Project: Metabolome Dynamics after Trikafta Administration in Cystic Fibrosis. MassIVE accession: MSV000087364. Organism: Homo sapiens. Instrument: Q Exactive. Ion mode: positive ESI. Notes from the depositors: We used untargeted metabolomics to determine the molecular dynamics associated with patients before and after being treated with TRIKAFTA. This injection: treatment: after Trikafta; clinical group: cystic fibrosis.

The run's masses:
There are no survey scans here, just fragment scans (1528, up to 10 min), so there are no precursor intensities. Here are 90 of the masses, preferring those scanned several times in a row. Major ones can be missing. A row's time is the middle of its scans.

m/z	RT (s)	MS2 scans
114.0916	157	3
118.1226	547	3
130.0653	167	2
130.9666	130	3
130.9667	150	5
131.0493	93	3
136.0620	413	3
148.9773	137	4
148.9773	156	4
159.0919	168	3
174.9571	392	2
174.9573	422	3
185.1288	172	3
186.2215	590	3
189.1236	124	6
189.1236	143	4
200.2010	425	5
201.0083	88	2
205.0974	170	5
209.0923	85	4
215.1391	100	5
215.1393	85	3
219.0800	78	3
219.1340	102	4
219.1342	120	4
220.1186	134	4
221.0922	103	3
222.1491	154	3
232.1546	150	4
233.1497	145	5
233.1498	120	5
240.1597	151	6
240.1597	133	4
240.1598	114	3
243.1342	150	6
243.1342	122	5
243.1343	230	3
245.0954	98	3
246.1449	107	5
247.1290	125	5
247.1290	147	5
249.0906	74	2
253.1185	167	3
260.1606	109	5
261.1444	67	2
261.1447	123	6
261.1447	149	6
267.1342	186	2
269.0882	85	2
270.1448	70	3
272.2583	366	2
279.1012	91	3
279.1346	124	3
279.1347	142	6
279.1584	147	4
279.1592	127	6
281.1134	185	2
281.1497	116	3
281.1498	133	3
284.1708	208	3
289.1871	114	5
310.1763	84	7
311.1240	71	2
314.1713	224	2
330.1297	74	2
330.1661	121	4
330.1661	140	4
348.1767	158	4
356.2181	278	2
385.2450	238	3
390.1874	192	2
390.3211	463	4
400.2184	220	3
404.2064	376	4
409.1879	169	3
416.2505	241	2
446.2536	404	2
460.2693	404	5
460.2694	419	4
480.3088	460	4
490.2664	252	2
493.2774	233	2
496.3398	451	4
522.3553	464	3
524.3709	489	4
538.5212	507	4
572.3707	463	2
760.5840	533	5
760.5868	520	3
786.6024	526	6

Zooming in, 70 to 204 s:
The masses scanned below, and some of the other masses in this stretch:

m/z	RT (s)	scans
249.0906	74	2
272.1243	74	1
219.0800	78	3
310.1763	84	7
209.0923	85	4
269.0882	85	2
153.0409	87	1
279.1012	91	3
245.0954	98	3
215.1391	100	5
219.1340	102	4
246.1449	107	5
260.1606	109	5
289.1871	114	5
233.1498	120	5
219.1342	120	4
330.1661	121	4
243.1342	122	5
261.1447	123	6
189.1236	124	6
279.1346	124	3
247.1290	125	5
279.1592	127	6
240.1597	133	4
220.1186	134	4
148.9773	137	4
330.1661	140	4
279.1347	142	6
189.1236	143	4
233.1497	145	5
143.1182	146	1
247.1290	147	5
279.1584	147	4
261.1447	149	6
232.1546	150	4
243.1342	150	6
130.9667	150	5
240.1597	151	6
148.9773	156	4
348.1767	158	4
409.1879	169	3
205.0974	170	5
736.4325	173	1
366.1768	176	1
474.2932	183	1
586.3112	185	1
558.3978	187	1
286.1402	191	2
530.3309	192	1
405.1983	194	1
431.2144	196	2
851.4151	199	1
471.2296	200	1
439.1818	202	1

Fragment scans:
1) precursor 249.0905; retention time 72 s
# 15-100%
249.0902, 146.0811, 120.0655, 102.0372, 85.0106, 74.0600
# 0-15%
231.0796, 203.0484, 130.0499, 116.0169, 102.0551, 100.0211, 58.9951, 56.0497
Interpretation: C9H17N2O4S+; most likely C9H16N2O4S as [M+H]+. No structure assigned. Class: Carboxylic acids and derivatives.
Peak formulas, by exact mass: 56.0497 C3H6N+; 58.9951 C2H3S+; 74.0600 C3H8NO+; 85.0106 C4H5S+; 100.0211 C4H6NS+; 102.0372 C4H8NS+; 102.0551 C4H8NO2+; 116.0169 C4H6NOS+; 120.0655 C4H10NO3+; 130.0499 C5H8NO3+; 146.0811 C6H12NO3+; 203.0484 C7H11N2O3S+ loss of C2H6O; 231.0796 C9H15N2O3S+ loss of H2O; 249.0902 C9H17N2O4S+ precursor
Structure candidates for C9H16N2O4S [M+H]+, most likely first: 0.15 CC1NC(C(=O)NC(C(=O)O)C(C)O)CS1 (in silico); 0.03 CC(O)C(NC(=O)C1CC(S)CN1)C(=O)O (in silico); 0.82 other

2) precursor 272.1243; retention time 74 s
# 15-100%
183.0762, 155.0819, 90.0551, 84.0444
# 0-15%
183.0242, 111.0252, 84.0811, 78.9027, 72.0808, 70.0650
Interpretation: C11H18N3O5+; most likely C11H17N3O5 as [M+H]+. No structure assigned.
Peak formulas, by exact mass: 70.0650 C4H8N+; 72.0808 C4H10N+; 84.0444 C4H6NO+; 84.0811 C5H10N+; 90.0551 C3H8NO2+; 155.0819 C7H11N2O2+; 183.0762 C8H11N2O3+ loss of C3H7NO2
Structure candidates, most likely first: 0.16 CC(NC(=O)C(C)NC(=O)C1CCC(=O)N1)C(=O)O as [M+H]+ (in silico); 0.08 Glu-Ala-Ala, CC(NC(=O)C(C)NC(=O)C(N)CCC(=O)O)C(=O)O as [M+H-H2O]+; 0.76 other

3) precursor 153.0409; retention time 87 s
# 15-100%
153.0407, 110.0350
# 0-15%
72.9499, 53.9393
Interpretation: C5H5N4O2+; most likely C5H4N4O2 as [M+H]+. No structure assigned.
Peak formulas, by exact mass: 110.0350 C4H4N3O+ loss of HNCO; 153.0407 C5H5N4O2+ precursor
Structure candidates for C5H4N4O2 [M+H]+, most likely first: 0.38 Oxypurinol, O=c1nc2[nH][nH]cc-2c(=O)[nH]1; 0.62 other

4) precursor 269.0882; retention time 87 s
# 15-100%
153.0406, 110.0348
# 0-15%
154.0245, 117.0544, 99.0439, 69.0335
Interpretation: C10H13N4O5+; most likely C10H12N4O5 as [M+H]+. No structure assigned. Class: Purine nucleosides.
Peak formulas, by exact mass: 69.0335 C4H5O+; 99.0439 C5H7O2+; 110.0348 C4H4N3O+; 117.0544 C5H9O3+; 153.0406 C5H5N4O2+; 154.0245 C5H4N3O3+
Structure candidates for C10H12N4O5 [M+H]+, most likely first: 0.06 O=c1[nH]c(=O)c2ncn(C3CC(O)C(CO)O3)c2[nH]1; 0.04 xanthosine, O=c1nc(O)c2c(ncn2C2CC(O)C(CO)O2)[nH]1; 0.90 other

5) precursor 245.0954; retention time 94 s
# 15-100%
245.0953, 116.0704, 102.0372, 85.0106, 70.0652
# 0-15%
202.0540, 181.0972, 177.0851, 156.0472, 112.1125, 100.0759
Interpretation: C10H17N2O3S+; most likely C10H16N2O3S as [M+H]+. No structure assigned. Class: Carboxylic acids and derivatives.
Peak formulas, by exact mass: 70.0652 C4H8N+; 85.0106 C4H5S+; 100.0759 C5H10NO+; 102.0372 C4H8NS+; 112.1125 C7H14N+; 116.0704 C5H10NO2+; 156.0472 C7H10NOS+ loss of C3H7NO2; 181.0972 C9H13N2O2+ loss of CH4OS; 202.0540 C8H12NO3S+ loss of C2H5N; 245.0953 C10H17N2O3S+ precursor
Structure candidates for C10H16N2O3S [M+H]+, most likely first: 0.12 CC1NC(C(=O)N2CCCC2C(=O)O)CS1 (in silico); 0.03 C=CSCC(N)C(=O)N1CCCC1C(=O)O (in silico); 0.85 other

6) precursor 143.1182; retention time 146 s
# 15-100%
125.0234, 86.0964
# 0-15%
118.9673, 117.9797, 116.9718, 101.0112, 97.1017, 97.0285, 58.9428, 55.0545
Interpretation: The ion is C7H15N2O+.
Peak formulas, by exact mass: 55.0545 C4H7+ loss of C3H8N2O; 86.0964 C5H12N+ loss of C2H3NO

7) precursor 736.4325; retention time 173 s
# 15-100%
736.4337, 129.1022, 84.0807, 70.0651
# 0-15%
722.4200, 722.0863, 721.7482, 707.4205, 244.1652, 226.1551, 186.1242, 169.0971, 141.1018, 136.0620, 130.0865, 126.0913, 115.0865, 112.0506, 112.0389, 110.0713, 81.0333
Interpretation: By mass alone: 136.0620 C5H6N5+, 130.0865 C6H12NO2+, 129.1022 C6H13N2O+, 126.0913 C7H12NO+, 115.0865 C5H11N2O+, 112.0506 C4H6N3O+, 110.0713 C5H8N3+, 84.0807 C5H10N+, 81.0333 C5H5O+, 70.0651 C4H8N+. Often a marker: 84.0807 (lysine or pipecolate immonium), 70.0651 (proline immonium); isomers are possible.

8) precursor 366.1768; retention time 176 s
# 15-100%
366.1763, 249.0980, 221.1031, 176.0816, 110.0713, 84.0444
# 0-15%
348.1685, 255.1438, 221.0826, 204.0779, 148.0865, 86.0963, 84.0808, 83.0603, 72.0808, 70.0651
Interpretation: Level 3: related to the [M+H]+ ion of Pglu-his-pro, O=C1CCC(C(=O)NC(Cc2cnc[nH]2)C(=O)N2CCCC2C(=O)O)N1, with +H2 (+2.0157 Da). That gives C16H23N5O5 ([M+H]+). Probably two more hydrogens (a reduced form); the site is not known.
Peak formulas, by exact mass: 70.0651 C4H8N+; 72.0808 C4H10N+; 83.0603 C4H7N2+; 84.0444 C4H6NO+; 110.0713 C5H8N3+; 148.0865 C8H10N3+; 176.0816 C9H10N3O+; 221.1031 C10H13N4O2+; 249.0980 C11H13N4O3+; 366.1763 C16H24N5O5+ precursor

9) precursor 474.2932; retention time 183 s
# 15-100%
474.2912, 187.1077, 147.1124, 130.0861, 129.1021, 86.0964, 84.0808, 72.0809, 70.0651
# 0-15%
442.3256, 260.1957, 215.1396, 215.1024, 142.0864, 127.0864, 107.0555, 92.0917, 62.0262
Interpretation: C21H40N5O7+; most likely C21H39N5O7 as [M+H]+. No structure assigned.
Peak formulas, by exact mass: 70.0651 C4H8N+; 72.0809 C4H10N+; 84.0808 C5H10N+; 86.0964 C5H12N+; 127.0864 C6H11N2O+; 129.1021 C6H13N2O+; 130.0861 C6H12NO2+; 142.0864 C7H12NO2+; 147.1124 C6H15N2O2+; 187.1077 C8H15N2O3+; 215.1024 C9H15N2O4+; 215.1396 C10H19N2O3+; 474.2912 C21H40N5O7+ precursor

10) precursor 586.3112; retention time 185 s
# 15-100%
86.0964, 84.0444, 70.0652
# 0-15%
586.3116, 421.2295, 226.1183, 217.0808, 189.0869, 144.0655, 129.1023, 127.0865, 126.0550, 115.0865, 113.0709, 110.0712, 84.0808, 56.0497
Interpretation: By mass alone: 144.0655 C6H10NO3+, 129.1023 C6H13N2O+, 127.0865 C6H11N2O+, 126.0550 C6H8NO2+, 115.0865 C5H11N2O+, 113.0709 C5H9N2O+, 110.0712 C5H8N3+, 86.0964 C5H12N+, 84.0808 C5H10N+, 84.0444 C4H6NO+, 70.0652 C4H8N+. Often a marker: 86.0964 (leucine or isoleucine immonium), 84.0444 (glutamate or glutamine fragment), 70.0652 (proline immonium); isomers are possible.

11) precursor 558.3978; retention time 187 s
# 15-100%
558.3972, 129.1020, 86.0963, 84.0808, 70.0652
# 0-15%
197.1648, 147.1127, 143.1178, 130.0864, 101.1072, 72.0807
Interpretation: C26H52N7O6+; most likely C26H51N7O6 as [M+H]+. No structure assigned. Class: Polypeptides.
Peak formulas, by exact mass: 70.0652 C4H8N+; 72.0807 C4H10N+; 84.0808 C5H10N+; 86.0963 C5H12N+; 101.1072 C5H13N2+; 129.1020 C6H13N2O+; 130.0864 C6H12NO2+; 143.1178 C7H15N2O+; 147.1127 C6H15N2O2+; 197.1648 C11H21N2O+; 558.3972 C26H52N7O6+ precursor

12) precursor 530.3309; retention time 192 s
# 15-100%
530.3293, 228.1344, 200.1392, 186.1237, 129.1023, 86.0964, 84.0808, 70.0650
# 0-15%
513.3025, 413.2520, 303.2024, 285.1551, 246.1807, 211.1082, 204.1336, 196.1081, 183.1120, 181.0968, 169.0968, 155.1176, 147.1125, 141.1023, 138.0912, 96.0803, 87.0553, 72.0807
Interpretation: C23H44N7O7+; most likely C23H43N7O7 as [M+H]+. No structure assigned.
Peak formulas, by exact mass: 70.0650 C4H8N+; 72.0807 C4H10N+; 84.0808 C5H10N+; 86.0964 C5H12N+; 87.0553 C3H7N2O+; 96.0803 C6H10N+; 129.1023 C6H13N2O+; 138.0912 C8H12NO+; 141.1023 C7H13N2O+; 147.1125 C6H15N2O2+; 155.1176 C8H15N2O+; 169.0968 C8H13N2O2+; 181.0968 C9H13N2O2+; 183.1120 C9H15N2O2+; 186.1237 C8H16N3O2+; 196.1081 C9H14N3O2+; 200.1392 C9H18N3O2+; 204.1336 C8H18N3O3+; 211.1082 C10H15N2O3+; 228.1344 C10H18N3O3+; 246.1807 C11H24N3O3+; 285.1551 C12H21N4O4+; 303.2024 C13H27N4O4+; 513.3025 C23H41N6O7+ loss of NH3; 530.3293 C23H44N7O7+ precursor

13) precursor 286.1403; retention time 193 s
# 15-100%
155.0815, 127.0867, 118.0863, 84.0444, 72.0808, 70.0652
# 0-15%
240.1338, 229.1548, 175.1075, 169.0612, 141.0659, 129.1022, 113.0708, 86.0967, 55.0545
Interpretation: C12H20N3O5+; most likely C12H19N3O5 as [M+H]+. No structure assigned.
Peak formulas, by exact mass: 55.0545 C4H7+; 70.0652 C4H8N+; 72.0808 C4H10N+; 84.0444 C4H6NO+; 86.0967 C5H12N+; 113.0708 C5H9N2O+; 118.0863 C5H12NO2+; 127.0867 C6H11N2O+; 129.1022 C6H13N2O+; 141.0659 C6H9N2O2+; 155.0815 C7H11N2O2+; 169.0612 C7H9N2O3+; 175.1075 C7H15N2O3+; 240.1338 C11H18N3O3+ loss of CH2O2
Structure candidates, most likely first: 0.19 CC(C)C(NC(=O)CNC(=O)C1CCC(=O)N1)C(=O)O as [M+H]+ (in silico); 0.05 Glu-Gly-Val, CC(C)C(NC(=O)CNC(=O)C(N)CCC(=O)O)C(=O)O as [M+H-H2O]+; 0.76 other

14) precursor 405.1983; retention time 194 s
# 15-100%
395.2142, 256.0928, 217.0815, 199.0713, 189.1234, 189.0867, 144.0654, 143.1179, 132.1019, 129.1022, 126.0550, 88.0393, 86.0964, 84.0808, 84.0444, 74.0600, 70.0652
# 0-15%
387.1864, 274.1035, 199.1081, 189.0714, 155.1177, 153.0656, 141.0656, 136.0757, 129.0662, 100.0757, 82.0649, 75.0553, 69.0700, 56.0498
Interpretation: C16H29N4O8+; most likely C16H28N4O8 as [M+H]+. No structure assigned. Class: Polypeptides.
Peak formulas, by exact mass: 56.0498 C3H6N+; 69.0700 C5H9+; 70.0652 C4H8N+; 74.0600 C3H8NO+; 75.0553 C2H7N2O+; 82.0649 C5H8N+; 84.0444 C4H6NO+; 84.0808 C5H10N+; 86.0964 C5H12N+; 88.0393 C3H6NO2+; 100.0757 C5H10NO+; 126.0550 C6H8NO2+; 129.0662 C5H9N2O2+; 129.1022 C6H13N2O+; 132.1019 C6H14NO2+; 136.0757 C8H10NO+; 141.0656 C6H9N2O2+; 143.1179 C7H15N2O+; 144.0654 C6H10NO3+; 153.0656 C7H9N2O2+; 155.1177 C8H15N2O+; 189.0867 C7H13N2O4+; 189.1234 C8H17N2O3+; 199.0713 C8H11N2O4+; 199.1081 C9H15N2O3+; 217.0815 C8H13N2O5+; 256.0928 C10H14N3O5+; 274.1035 C10H16N3O6+; 387.1864 C16H27N4O7+ loss of H2O
Structure candidates for C16H28N4O8 [M+H]+, most likely first: 0.11 CCC(C)C(NC(=O)CNC(=O)C(NC(=O)C(N)CC(=O)O)C(C)O)C(=O)O (in silico); 0.89 other

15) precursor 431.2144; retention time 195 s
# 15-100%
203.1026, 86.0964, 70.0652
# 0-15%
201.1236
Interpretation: C18H31N4O8+; most likely C18H30N4O8 as [M+H]+. No structure assigned. Class: Polypeptides.
Peak formulas, by exact mass: 70.0652 C4H8N+; 86.0964 C5H12N+; 201.1236 C9H17N2O3+; 203.1026 C8H15N2O4+
Structure candidates for C18H30N4O8 [M+H]+, most likely first: 0.11 CCC(C)C(NC(=O)C(N)CC(=O)O)C(=O)N1CCCC1C(=O)NC(CO)C(=O)O (in silico); 0.06 CC(C)CC(NC(=O)C(N)CC(=O)O)C(=O)N1CCCC1C(=O)NC(CO)C(=O)O (in silico); 0.83 other

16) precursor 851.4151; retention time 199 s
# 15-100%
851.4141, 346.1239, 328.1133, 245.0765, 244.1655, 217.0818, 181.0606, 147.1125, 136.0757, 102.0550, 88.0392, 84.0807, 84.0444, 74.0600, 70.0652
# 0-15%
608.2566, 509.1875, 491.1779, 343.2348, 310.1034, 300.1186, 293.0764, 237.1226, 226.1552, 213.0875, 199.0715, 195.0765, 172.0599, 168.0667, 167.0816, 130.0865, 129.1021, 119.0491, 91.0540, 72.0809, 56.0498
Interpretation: C38H59N8O14+; most likely C38H58N8O14 as [M+H]+. No structure assigned.
Peak formulas, by exact mass: 56.0498 C3H6N+; 70.0652 C4H8N+; 72.0809 C4H10N+; 74.0600 C3H8NO+; 84.0444 C4H6NO+; 84.0807 C5H10N+; 88.0392 C3H6NO2+; 91.0540 C7H7+; 102.0550 C4H8NO2+; 119.0491 C8H7O+; 129.1021 C6H13N2O+; 130.0865 C6H12NO2+; 136.0757 C8H10NO+; 147.1125 C6H15N2O2+; 167.0816 C8H11N2O2+; 172.0599 C7H10NO4+; 181.0606 C8H9N2O3+; 195.0765 C9H11N2O3+; 199.0715 C8H11N2O4+; 217.0818 C8H13N2O5+; 226.1552 C11H20N3O2+; 237.1226 C12H17N2O3+; 244.1655 C11H22N3O3+; 245.0765 C9H13N2O6+; 293.0764 C13H13N2O6+; 300.1186 C12H18N3O6+; 608.2566 C27H38N5O11+; 851.4141 C38H59N8O14+ precursor
Structure candidates for C38H58N8O14 [M+H]+, most likely first: 0.15 CC(C)C(NC(=O)C(Cc1ccc(O)cc1)NC(=O)C(NC(=O)C(CCC(=O)O)NC(=O)C(N)CC(=O)O)C(C)O)C(=O)N1CCCC1C(=O)NC(CCCCN)C(=O)O (in silico); 0.85 other

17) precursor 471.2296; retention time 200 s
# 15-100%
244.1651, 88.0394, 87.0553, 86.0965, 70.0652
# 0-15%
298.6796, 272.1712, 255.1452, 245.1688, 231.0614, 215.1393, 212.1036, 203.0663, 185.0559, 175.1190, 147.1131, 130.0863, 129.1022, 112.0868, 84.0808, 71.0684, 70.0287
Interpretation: By mass alone: 147.1131 C6H15N2O2+, 130.0863 C6H12NO2+, 129.1022 C6H13N2O+, 88.0394 C3H6NO2+, 87.0553 C3H7N2O+, 86.0965 C5H12N+, 84.0808 C5H10N+, 70.0652 C4H8N+, 70.0287 C3H4NO+. Often a marker: 86.0965 (leucine or isoleucine immonium), 70.0652 (proline immonium); isomers are possible. Candidate ion formulas, none certain: C17H35N4O11+ 0.35.

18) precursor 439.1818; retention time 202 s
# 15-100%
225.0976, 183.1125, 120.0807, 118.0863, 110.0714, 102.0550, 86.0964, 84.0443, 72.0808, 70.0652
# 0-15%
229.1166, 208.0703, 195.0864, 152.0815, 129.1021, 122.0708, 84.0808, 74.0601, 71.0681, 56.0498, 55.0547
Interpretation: By mass alone: 152.0815 C7H10N3O+, 129.1021 C6H13N2O+, 122.0708 C6H8N3+, 120.0807 C8H10N+, 118.0863 C5H12NO2+, 110.0714 C5H8N3+, 102.0550 C4H8NO2+, 86.0964 C5H12N+, 84.0808 C5H10N+, 84.0443 C4H6NO+, 74.0601 C3H8NO+, 72.0808 C4H10N+, 70.0652 C4H8N+, 56.0498 C3H6N+, 55.0547 C4H7+. Often a marker: 120.0807 (phenylalanine immonium), 110.0714 (histidine immonium), 86.0964 (leucine or isoleucine immonium); isomers are possible.

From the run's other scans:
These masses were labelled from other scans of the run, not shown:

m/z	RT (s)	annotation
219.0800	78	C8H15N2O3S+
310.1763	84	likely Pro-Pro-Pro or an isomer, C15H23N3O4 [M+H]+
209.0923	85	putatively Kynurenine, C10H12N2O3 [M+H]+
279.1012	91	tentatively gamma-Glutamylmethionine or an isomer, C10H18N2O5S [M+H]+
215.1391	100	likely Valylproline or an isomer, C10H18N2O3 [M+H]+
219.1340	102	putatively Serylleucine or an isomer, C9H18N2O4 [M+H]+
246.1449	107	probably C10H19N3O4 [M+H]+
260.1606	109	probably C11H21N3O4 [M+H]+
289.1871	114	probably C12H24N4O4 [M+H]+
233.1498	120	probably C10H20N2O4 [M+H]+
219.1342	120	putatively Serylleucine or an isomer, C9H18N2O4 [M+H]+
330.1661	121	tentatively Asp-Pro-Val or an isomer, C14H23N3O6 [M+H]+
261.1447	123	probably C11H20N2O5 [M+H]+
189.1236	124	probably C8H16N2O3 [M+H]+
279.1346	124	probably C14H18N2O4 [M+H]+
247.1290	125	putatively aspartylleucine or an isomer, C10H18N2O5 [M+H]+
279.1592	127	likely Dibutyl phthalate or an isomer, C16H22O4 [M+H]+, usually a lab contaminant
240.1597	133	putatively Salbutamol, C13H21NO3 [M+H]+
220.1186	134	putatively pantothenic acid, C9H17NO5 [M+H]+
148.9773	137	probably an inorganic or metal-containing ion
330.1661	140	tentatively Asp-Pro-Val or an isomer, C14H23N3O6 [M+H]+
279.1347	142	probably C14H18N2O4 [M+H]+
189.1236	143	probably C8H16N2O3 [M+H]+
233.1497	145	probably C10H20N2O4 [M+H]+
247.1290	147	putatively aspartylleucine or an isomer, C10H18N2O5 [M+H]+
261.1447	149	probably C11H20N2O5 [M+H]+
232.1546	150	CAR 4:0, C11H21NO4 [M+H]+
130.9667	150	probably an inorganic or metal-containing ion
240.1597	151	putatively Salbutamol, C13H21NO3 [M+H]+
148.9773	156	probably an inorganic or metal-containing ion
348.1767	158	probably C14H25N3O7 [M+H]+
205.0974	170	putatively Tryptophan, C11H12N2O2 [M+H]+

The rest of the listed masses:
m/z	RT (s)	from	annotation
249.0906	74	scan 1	probably C9H16N2O4S [M+H]+
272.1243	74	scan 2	probably C11H17N3O5 [M+H]+
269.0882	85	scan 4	probably C10H12N4O5 [M+H]+
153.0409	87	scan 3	probably C5H4N4O2 [M+H]+
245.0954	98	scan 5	probably C10H16N2O3S [M+H]+
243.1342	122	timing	probably [M+H-H2O]+ of the molecule that gives 261.1447 (C11H20N2O5)
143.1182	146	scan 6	C7H15N2O+
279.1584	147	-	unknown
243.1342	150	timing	probably [M+H-H2O]+ of the molecule that gives 261.1447 (C11H20N2O5)
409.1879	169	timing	probably [2M+H]+ of the molecule that gives 205.0974 (putatively Tryptophan)
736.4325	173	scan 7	unknown
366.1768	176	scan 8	probably C16H23N5O5 [M+H]+
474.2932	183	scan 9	probably C21H39N5O7 [M+H]+
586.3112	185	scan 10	unknown
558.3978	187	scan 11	probably C26H51N7O6 [M+H]+
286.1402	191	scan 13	probably C12H19N3O5 [M+H]+
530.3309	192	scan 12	probably C23H43N7O7 [M+H]+
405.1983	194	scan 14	probably C16H28N4O8 [M+H]+
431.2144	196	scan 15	probably C18H30N4O8 [M+H]+
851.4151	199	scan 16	probably C38H58N8O14 [M+H]+
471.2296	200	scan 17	unknown
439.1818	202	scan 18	unknown

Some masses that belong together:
- At 123 s, 2 masses probably come from one molecule, C11H20N2O5: 261.1447 [M+H]+ and 243.1342 [M+H-H2O]+.
- At 149 s, 2 masses probably come from one molecule, C11H20N2O5: 261.1447 [M+H]+ and 243.1342 [M+H-H2O]+.
- At 170 s, 2 masses probably come from one molecule, putatively Tryptophan (C11H12N2O2): 205.0974 [M+H]+ and 409.1879 [2M+H]+.